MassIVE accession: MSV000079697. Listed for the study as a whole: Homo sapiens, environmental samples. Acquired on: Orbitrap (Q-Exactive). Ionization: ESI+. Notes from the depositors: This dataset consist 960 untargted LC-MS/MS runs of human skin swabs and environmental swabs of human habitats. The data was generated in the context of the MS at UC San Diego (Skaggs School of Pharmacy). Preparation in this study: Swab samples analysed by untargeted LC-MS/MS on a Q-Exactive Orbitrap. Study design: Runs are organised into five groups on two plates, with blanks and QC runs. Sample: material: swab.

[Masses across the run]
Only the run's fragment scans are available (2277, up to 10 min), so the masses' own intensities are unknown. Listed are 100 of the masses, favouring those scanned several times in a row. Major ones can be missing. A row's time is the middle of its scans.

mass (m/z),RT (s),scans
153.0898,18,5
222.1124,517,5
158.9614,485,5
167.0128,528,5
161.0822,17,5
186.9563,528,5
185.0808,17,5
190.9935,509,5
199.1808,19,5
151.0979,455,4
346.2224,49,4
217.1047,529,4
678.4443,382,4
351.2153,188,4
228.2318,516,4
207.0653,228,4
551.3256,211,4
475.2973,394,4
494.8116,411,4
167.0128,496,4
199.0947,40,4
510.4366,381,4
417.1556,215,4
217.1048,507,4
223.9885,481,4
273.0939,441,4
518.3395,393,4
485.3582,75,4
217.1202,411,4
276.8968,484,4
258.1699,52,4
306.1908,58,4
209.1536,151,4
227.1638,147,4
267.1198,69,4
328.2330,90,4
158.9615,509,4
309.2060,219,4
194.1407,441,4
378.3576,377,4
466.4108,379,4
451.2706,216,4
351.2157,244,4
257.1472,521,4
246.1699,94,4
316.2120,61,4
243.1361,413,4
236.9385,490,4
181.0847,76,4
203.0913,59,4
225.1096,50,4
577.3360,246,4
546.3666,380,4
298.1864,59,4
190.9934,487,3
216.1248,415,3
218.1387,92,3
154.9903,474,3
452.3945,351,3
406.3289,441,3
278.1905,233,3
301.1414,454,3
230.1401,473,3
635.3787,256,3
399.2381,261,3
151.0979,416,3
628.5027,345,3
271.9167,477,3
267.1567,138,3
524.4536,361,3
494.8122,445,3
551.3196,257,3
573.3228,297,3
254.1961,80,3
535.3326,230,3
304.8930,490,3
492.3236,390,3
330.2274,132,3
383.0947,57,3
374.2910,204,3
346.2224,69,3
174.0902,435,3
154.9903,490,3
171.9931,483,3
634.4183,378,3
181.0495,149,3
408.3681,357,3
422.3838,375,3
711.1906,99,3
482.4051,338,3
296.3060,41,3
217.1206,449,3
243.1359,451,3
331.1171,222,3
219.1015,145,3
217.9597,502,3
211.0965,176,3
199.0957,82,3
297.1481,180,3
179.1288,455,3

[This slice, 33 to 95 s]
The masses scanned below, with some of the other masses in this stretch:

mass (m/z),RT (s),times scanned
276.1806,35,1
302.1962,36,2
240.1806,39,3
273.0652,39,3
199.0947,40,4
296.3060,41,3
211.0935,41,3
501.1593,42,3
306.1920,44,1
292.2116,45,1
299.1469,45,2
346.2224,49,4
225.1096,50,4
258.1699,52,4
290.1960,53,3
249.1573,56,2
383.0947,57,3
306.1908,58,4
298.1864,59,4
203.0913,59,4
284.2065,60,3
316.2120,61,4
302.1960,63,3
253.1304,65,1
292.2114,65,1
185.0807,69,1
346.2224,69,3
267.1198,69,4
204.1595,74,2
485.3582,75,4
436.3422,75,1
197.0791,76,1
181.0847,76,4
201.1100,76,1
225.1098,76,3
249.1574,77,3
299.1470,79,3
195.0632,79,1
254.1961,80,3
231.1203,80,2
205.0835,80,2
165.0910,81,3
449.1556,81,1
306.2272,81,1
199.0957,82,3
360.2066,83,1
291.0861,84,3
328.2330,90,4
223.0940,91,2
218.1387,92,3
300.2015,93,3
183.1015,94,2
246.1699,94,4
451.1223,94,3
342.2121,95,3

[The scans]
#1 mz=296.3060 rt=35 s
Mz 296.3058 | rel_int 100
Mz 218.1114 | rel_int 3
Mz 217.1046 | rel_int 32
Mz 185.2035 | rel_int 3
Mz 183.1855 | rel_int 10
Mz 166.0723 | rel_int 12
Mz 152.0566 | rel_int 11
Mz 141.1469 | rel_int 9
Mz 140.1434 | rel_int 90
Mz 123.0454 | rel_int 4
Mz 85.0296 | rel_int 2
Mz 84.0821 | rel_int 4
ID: Tentative composition C18H38N3+. Estimated probability 0.51.
Fragment ions: 296.3058 = C18H38N3+ precursor | 183.1855 = C11H23N2+ | 140.1434 = C9H18N+

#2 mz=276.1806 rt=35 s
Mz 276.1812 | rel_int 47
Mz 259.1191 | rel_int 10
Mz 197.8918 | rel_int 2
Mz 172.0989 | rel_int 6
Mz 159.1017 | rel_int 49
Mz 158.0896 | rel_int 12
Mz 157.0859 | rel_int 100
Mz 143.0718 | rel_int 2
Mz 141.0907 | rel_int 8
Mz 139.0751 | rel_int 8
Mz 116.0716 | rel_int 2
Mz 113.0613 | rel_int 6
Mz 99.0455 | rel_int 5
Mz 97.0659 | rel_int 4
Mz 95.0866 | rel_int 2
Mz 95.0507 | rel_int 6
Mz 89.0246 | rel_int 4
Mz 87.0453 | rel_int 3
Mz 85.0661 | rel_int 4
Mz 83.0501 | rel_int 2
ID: Tentative composition C13H26NO5+. Estimated probability 0.65.
Fragment ions: 276.1812 = C13H26NO5+ precursor | 159.1017 = C8H15O3+ | 157.0859 = C8H13O3+ | 141.0907 = C8H13O2+ | 139.0751 = C8H11O2+ | 97.0659 = C6H9O+

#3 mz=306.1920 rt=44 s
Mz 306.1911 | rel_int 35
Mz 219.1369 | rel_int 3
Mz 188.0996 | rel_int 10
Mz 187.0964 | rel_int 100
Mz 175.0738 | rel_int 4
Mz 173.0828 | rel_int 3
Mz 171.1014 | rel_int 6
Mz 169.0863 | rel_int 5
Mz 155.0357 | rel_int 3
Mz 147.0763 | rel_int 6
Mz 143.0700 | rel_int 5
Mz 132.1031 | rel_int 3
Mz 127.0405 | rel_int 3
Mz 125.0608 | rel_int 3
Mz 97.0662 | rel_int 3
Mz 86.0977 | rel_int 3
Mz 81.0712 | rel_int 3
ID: Ranked ion formulas (unconfirmed): C14H28NO6+ 0.17. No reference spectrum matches.

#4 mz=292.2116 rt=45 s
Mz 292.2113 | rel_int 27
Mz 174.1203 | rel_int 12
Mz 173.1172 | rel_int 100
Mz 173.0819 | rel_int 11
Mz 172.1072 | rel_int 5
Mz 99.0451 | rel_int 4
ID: Ranked ion formulas (unconfirmed): C14H30NO5+ 0.55. Assuming C14H30NO5+: fragment formulas: 173.1172 C9H17O3+, 99.0451 C5H7O2+. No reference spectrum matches.

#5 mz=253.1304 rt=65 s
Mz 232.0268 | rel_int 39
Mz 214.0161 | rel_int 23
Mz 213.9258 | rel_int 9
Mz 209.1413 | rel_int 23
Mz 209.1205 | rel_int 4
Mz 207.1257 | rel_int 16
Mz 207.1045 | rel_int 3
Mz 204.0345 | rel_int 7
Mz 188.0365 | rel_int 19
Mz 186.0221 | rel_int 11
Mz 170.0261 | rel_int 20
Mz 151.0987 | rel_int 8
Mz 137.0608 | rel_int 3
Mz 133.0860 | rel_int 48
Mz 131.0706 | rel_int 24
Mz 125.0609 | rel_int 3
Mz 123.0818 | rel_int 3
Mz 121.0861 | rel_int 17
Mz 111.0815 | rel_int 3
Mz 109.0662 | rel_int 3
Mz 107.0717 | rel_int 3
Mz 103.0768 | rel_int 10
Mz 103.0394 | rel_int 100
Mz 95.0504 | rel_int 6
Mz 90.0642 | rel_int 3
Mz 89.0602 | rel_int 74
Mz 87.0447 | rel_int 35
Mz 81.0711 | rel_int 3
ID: Mass differences fit CO2 to 209.1413, CH2O2 to 207.1257. Fragments with one fitting formula: 131.0706 C6H11O3+, 121.0861 C5H13O3+, 103.0394 C4H7O3+, 89.0602 C4H9O2+, 87.0447 C4H7O2+. Possible markers: 89.0602 (polyethylene glycol unit). Formula: undetermined. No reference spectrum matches.

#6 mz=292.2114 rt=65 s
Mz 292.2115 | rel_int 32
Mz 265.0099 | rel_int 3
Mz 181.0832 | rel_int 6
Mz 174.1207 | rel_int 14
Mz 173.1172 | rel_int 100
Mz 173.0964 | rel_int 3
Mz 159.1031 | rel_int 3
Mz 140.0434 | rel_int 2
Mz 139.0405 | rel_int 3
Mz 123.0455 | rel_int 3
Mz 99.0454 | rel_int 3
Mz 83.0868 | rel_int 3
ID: Ranked ion formulas (unconfirmed): C14H30NO5+ 0.16. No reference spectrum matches.

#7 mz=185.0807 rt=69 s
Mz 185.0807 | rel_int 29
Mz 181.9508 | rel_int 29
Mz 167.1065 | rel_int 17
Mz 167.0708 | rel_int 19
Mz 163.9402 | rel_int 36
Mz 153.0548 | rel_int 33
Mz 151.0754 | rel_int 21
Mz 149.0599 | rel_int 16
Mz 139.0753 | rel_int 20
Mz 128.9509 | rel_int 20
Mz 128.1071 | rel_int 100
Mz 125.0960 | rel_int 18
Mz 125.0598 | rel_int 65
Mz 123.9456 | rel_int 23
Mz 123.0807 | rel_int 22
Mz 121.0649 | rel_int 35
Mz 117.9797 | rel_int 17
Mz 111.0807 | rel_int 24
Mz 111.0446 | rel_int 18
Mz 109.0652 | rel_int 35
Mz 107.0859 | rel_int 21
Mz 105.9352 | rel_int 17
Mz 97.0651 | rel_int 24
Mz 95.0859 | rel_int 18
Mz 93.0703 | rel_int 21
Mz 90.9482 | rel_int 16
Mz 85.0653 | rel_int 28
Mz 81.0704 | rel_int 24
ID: Likely formula C9H12O4 ([M+H]+, ion C9H13O4+). Estimated probability 0.77.
Fragment ions: 185.0807 = C9H13O4+ precursor | 167.0708 = C9H11O3+ | 153.0548 = C8H9O3+ | 149.0599 = C9H9O2+ | 139.0753 = C8H11O2+ | 125.0598 = C7H9O2+ | 121.0649 = C8H9O+ | 111.0807 = C7H11O+ | 111.0446 = C6H7O2+ | 109.0652 = C7H9O+ | 107.0859 = C8H11+ | 97.0651 = C6H9O+ | 95.0859 = C7H11+ | 93.0703 = C7H9+ | 85.0653 = C5H9O+ | 81.0704 = C6H9+

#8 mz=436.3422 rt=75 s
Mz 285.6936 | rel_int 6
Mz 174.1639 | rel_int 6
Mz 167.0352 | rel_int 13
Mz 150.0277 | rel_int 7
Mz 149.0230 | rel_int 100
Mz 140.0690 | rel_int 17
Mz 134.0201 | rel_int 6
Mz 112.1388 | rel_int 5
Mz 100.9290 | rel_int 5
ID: Composition C26H46NO4+; not identified further. A better scan would help confirm this. Estimated probability 0.90.
Fragment ions: 149.0230 = C8H5O3+
Chance of each structure for C26H42O4 [M+NH4]+: Dinonyl phthalate, CCCCCCCCCOC(=O)c1ccccc1C(=O)OCCCCCCCCC 0.13 | 2-octadecoxycarbonylbenzoic acid, CCCCCCCCCCCCCCCCCCOC(=O)c1ccccc1C(=O)O 0.06 | 2-(16-methylheptadecan-7-yloxycarbonyl)benzoic acid, CCCCCCC(CCCCCCCCC(C)C)OC(=O)c1ccccc1C(=O)O 0.05 | 2-(2-methylheptadecan-4-yloxycarbonyl)benzoic acid, CCCCCCCCCCCCCC(CC(C)C)OC(=O)c1ccccc1C(=O)O 0.04 | Octyl decyl phthalate, CCCCCCCCCCOC(=O)c1ccccc1C(=O)OCCCCCCCC 0.03 | something else 0.69

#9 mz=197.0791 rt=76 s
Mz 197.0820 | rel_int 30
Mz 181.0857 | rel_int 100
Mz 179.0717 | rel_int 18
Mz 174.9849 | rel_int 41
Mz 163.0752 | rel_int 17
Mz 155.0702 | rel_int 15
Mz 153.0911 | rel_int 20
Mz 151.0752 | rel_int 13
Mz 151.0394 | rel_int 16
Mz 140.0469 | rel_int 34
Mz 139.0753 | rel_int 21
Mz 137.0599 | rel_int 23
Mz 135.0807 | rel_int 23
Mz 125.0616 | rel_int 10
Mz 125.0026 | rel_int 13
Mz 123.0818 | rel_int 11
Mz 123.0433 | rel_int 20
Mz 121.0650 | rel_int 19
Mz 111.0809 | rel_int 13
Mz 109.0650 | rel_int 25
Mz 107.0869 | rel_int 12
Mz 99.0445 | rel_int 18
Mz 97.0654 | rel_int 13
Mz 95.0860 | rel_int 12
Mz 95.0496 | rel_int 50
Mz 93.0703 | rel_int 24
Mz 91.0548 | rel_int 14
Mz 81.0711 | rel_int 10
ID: Tentative composition C8H14NaO4+. A better scan would help confirm this.

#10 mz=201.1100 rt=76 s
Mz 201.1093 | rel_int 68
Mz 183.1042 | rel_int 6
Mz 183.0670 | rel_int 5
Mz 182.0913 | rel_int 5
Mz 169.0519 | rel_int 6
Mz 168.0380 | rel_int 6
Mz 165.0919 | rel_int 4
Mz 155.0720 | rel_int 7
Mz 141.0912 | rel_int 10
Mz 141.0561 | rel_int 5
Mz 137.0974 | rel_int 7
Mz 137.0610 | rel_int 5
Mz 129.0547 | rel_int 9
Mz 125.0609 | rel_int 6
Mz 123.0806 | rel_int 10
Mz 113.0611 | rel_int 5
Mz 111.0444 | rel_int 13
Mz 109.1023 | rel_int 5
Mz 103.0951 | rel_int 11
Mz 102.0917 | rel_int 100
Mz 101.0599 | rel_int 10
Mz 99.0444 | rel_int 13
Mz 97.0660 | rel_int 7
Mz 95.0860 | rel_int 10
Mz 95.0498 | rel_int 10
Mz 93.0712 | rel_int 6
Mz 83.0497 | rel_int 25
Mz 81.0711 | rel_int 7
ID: Tentative composition C6H13N6O2+. This ion alone may not settle the call. Estimated probability 0.86.

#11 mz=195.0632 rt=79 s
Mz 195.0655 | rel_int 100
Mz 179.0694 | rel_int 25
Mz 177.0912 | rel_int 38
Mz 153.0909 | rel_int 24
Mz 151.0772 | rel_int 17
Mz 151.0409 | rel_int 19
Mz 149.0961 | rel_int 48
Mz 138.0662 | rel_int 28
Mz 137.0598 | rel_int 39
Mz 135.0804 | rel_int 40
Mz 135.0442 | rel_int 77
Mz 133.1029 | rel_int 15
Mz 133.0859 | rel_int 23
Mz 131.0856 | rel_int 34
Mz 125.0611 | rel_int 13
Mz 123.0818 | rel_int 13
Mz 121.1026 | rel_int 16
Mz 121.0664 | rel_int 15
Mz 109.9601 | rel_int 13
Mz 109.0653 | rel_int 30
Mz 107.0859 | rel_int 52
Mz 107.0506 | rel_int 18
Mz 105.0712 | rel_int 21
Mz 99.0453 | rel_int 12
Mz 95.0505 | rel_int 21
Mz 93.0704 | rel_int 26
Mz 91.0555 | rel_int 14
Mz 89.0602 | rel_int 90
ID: Fragments with one fitting formula: 138.0662 C6H8N3O+, 109.0653 C7H9O+, 93.0704 C7H9+, 89.0602 C4H9O2+. Possible markers: 89.0602 (polyethylene glycol unit). Formula: undetermined. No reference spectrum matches.

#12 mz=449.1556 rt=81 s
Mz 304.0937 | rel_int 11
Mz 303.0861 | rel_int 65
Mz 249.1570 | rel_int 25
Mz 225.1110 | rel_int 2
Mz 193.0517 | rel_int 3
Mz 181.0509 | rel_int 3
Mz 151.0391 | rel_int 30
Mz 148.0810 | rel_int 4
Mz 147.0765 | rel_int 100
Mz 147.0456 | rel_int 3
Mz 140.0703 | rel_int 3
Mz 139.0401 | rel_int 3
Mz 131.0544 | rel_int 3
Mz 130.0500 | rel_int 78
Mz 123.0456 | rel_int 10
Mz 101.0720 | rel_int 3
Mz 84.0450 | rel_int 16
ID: Likely formula C21H24N2O9 ([M+H]+, ion C21H25N2O9+). Estimated probability 0.88.
Fragment ions: 304.0937 = C16H16O6+• | 303.0861 = C16H15O6+ | 151.0391 = C8H7O3+ | 147.0765 = C5H11N2O3+ | 130.0500 = C5H8NO3+ | 84.0450 = C4H6NO+
Chance of each structure for C21H24N2O9 [M+H]+: NC(=O)CCC(NCc1c(O)cc(O)c2c1OC(c1ccc(O)c(O)c1)C(O)C2)C(=O)O (in silico) 0.15 | something else 0.85

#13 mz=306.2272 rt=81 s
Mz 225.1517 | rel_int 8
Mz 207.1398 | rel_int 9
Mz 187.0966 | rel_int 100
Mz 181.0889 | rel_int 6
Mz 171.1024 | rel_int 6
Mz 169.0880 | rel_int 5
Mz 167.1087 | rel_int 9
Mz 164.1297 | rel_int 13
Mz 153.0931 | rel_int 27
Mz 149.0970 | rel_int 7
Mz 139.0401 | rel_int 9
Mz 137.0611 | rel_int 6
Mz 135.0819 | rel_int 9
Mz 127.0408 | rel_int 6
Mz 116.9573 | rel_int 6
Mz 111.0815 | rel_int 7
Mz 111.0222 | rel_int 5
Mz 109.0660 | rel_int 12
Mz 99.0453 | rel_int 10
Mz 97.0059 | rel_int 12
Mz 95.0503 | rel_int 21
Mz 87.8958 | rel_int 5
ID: Formula: undetermined. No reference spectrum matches.

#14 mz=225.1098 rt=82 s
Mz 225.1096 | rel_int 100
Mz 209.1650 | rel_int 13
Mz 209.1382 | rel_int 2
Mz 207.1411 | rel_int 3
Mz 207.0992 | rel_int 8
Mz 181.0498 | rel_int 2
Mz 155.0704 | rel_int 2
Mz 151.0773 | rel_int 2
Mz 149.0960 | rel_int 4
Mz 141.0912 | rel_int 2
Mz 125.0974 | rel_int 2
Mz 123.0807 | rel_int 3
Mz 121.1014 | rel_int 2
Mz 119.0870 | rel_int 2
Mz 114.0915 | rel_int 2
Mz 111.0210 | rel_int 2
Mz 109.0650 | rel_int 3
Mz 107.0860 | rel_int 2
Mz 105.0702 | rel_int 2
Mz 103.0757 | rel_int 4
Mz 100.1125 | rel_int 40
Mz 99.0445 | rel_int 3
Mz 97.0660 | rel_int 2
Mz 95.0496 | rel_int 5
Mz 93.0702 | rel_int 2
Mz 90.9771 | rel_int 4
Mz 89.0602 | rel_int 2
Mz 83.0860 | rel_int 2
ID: Tentative composition C10H18NaO4+.

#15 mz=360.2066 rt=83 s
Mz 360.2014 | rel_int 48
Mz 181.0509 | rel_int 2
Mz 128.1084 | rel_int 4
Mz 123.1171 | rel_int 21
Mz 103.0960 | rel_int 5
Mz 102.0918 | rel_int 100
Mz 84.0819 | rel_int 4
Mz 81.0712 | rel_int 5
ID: Fragments with one fitting formula: 123.1171 C9H15+, 102.0918 C5H12NO+. Ranked ion formulas (unconfirmed): C23H26N3O+ 0.30. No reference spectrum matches.

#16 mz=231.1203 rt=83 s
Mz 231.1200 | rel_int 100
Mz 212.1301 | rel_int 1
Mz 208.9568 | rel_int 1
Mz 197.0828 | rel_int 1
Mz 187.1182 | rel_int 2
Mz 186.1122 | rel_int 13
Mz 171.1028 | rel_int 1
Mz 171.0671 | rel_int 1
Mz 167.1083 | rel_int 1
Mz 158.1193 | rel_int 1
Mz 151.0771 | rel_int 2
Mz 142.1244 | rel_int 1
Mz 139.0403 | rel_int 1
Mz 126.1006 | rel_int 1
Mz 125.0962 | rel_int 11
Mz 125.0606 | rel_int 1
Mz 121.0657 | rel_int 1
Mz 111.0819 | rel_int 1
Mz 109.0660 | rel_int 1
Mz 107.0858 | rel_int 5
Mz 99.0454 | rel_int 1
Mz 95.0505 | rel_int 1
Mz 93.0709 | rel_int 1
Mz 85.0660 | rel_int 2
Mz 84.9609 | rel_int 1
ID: Composition C9H20NaO5+; not identified further. This ion alone may not settle the call.

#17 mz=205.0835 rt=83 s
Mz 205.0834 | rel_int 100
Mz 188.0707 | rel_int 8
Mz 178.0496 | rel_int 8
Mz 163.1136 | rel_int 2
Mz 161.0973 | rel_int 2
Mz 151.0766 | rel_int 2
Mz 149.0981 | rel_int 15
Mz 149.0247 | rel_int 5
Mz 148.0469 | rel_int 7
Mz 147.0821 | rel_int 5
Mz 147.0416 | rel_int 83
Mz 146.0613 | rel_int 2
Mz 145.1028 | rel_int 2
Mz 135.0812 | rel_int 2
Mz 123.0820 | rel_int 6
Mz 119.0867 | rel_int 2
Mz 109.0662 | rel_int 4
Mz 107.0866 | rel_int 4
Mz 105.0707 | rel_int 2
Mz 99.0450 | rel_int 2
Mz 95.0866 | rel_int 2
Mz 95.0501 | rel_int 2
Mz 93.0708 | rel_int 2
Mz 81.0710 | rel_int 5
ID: Likely formula C10H14O3 ([M+Na]+, ion C10H14NaO3+). A better scan would help confirm this. Estimated probability 0.79.
Fragment ions: 205.0834 = C10H14NaO3+ precursor | 147.0416 = C7H8NaO2+ | 107.0866 = C8H11+ | 81.0710 = C6H9+

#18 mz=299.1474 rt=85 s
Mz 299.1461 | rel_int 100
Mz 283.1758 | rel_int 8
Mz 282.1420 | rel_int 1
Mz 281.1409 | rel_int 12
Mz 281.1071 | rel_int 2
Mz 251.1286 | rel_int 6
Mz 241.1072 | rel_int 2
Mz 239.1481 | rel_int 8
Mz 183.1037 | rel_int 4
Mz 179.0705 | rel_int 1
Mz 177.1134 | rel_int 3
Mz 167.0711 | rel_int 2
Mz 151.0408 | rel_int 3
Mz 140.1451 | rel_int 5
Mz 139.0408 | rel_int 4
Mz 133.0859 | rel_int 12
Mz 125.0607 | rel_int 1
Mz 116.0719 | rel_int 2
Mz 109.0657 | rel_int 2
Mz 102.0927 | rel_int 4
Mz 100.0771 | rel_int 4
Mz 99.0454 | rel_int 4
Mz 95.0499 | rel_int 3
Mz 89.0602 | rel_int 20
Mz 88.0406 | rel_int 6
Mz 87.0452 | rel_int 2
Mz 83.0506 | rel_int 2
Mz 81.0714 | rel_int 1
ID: Tentative composition C13H24NaO6+. A better scan would help confirm this.

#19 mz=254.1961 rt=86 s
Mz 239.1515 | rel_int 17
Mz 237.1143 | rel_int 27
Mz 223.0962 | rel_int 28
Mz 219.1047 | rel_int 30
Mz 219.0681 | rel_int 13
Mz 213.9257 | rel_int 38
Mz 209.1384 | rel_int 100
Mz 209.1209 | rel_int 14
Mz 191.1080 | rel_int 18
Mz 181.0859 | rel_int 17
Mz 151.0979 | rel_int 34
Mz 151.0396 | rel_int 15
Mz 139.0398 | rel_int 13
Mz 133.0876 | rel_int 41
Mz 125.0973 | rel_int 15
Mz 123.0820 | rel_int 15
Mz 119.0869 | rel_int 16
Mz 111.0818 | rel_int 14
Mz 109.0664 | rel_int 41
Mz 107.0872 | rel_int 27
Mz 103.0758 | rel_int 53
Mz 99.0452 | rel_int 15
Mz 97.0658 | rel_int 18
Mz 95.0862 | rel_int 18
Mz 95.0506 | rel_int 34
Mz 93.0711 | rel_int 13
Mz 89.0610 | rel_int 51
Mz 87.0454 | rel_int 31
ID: Likely formula C11H24O5 ([M+NH4]+, ion C11H28NO5+).

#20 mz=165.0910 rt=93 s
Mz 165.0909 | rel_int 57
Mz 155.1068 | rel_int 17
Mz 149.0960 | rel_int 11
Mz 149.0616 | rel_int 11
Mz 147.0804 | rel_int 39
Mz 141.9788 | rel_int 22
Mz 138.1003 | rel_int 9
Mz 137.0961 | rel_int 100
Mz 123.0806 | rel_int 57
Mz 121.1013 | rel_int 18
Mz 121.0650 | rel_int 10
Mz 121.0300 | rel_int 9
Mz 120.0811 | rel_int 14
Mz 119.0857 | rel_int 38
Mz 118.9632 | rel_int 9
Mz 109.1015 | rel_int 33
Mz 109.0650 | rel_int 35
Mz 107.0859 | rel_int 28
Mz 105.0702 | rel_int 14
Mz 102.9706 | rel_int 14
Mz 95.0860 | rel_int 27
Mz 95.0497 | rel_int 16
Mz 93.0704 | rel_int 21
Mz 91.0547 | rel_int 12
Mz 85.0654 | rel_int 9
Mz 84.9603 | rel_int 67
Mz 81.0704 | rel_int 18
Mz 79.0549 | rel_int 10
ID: Mass differences fit H2O to 147.0804, CO to 137.0961, CO2 to 121.1013, CH2O2 to 119.0857. Fragments with one fitting formula: 121.1013 C9H13+, 121.0650 C8H9O+, 120.0811 C8H10N+, 119.0857 C9H11+, 109.1015 C8H13+, 109.0650 C7H9O+, 107.0859 C8H11+, 105.0702 C8H9+, 95.0860 C7H11+, 95.0497 C6H7O+, 93.0704 C7H9+, 91.0547 C7H7+, 85.0654 C5H9O+, 81.0704 C6H9+, 79.0549 C6H7+. Formula: undetermined. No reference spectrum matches.

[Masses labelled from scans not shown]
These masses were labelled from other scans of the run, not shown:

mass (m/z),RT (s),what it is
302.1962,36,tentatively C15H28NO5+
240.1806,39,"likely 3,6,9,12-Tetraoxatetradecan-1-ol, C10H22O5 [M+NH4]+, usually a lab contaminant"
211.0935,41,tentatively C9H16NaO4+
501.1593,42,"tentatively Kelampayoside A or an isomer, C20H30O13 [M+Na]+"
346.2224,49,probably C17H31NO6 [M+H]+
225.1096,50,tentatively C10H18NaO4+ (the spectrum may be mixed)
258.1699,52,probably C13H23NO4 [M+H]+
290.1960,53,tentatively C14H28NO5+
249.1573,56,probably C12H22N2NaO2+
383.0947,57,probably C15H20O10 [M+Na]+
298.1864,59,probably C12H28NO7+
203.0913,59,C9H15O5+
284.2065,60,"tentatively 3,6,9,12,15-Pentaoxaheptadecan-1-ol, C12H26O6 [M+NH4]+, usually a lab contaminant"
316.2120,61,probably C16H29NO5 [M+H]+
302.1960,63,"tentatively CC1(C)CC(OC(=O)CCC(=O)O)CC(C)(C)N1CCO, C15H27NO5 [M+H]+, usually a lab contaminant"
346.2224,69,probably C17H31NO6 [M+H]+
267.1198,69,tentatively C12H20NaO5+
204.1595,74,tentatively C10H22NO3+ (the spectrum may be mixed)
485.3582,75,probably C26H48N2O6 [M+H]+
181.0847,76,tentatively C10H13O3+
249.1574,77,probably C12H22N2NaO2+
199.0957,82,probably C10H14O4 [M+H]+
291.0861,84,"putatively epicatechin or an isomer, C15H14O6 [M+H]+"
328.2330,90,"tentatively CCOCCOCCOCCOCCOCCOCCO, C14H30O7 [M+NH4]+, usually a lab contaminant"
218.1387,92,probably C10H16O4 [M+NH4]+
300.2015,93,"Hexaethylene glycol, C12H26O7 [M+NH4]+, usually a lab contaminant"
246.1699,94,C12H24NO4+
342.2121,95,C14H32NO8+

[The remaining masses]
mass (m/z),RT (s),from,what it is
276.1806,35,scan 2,tentatively C13H26NO5+
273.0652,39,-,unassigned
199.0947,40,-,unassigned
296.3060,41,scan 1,tentatively C18H38N3+
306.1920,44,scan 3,unassigned
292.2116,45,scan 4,unassigned
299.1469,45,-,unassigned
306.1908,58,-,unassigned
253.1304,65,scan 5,unassigned
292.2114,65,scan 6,unassigned
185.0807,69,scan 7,probably C9H12O4 [M+H]+
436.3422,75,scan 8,probably C26H46NO4+
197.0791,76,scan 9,tentatively C8H14NaO4+
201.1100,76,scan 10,tentatively C6H13N6O2+
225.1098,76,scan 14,tentatively C10H18NaO4+
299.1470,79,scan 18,tentatively C13H24NaO6+
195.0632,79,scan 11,unassigned
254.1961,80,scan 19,probably C11H24O5 [M+NH4]+
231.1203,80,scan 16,probably C9H20NaO5+
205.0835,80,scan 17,probably C10H14O3 [M+Na]+
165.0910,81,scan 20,unassigned
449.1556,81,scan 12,probably C21H24N2O9 [M+H]+
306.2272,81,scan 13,unassigned
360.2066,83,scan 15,unassigned
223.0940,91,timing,probably [M+Na]+ of the molecule that gives 218.1387 (C10H16O4)
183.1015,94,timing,probably [M+H-H2O]+ of the molecule that gives 218.1387 (C10H16O4)
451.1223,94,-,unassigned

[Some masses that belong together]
- At 92 s, 3 masses probably come from one molecule, C10H16O4: 218.1387 [M+NH4]+, 223.0940 [M+Na]+ and 183.1015 [M+H-H2O]+.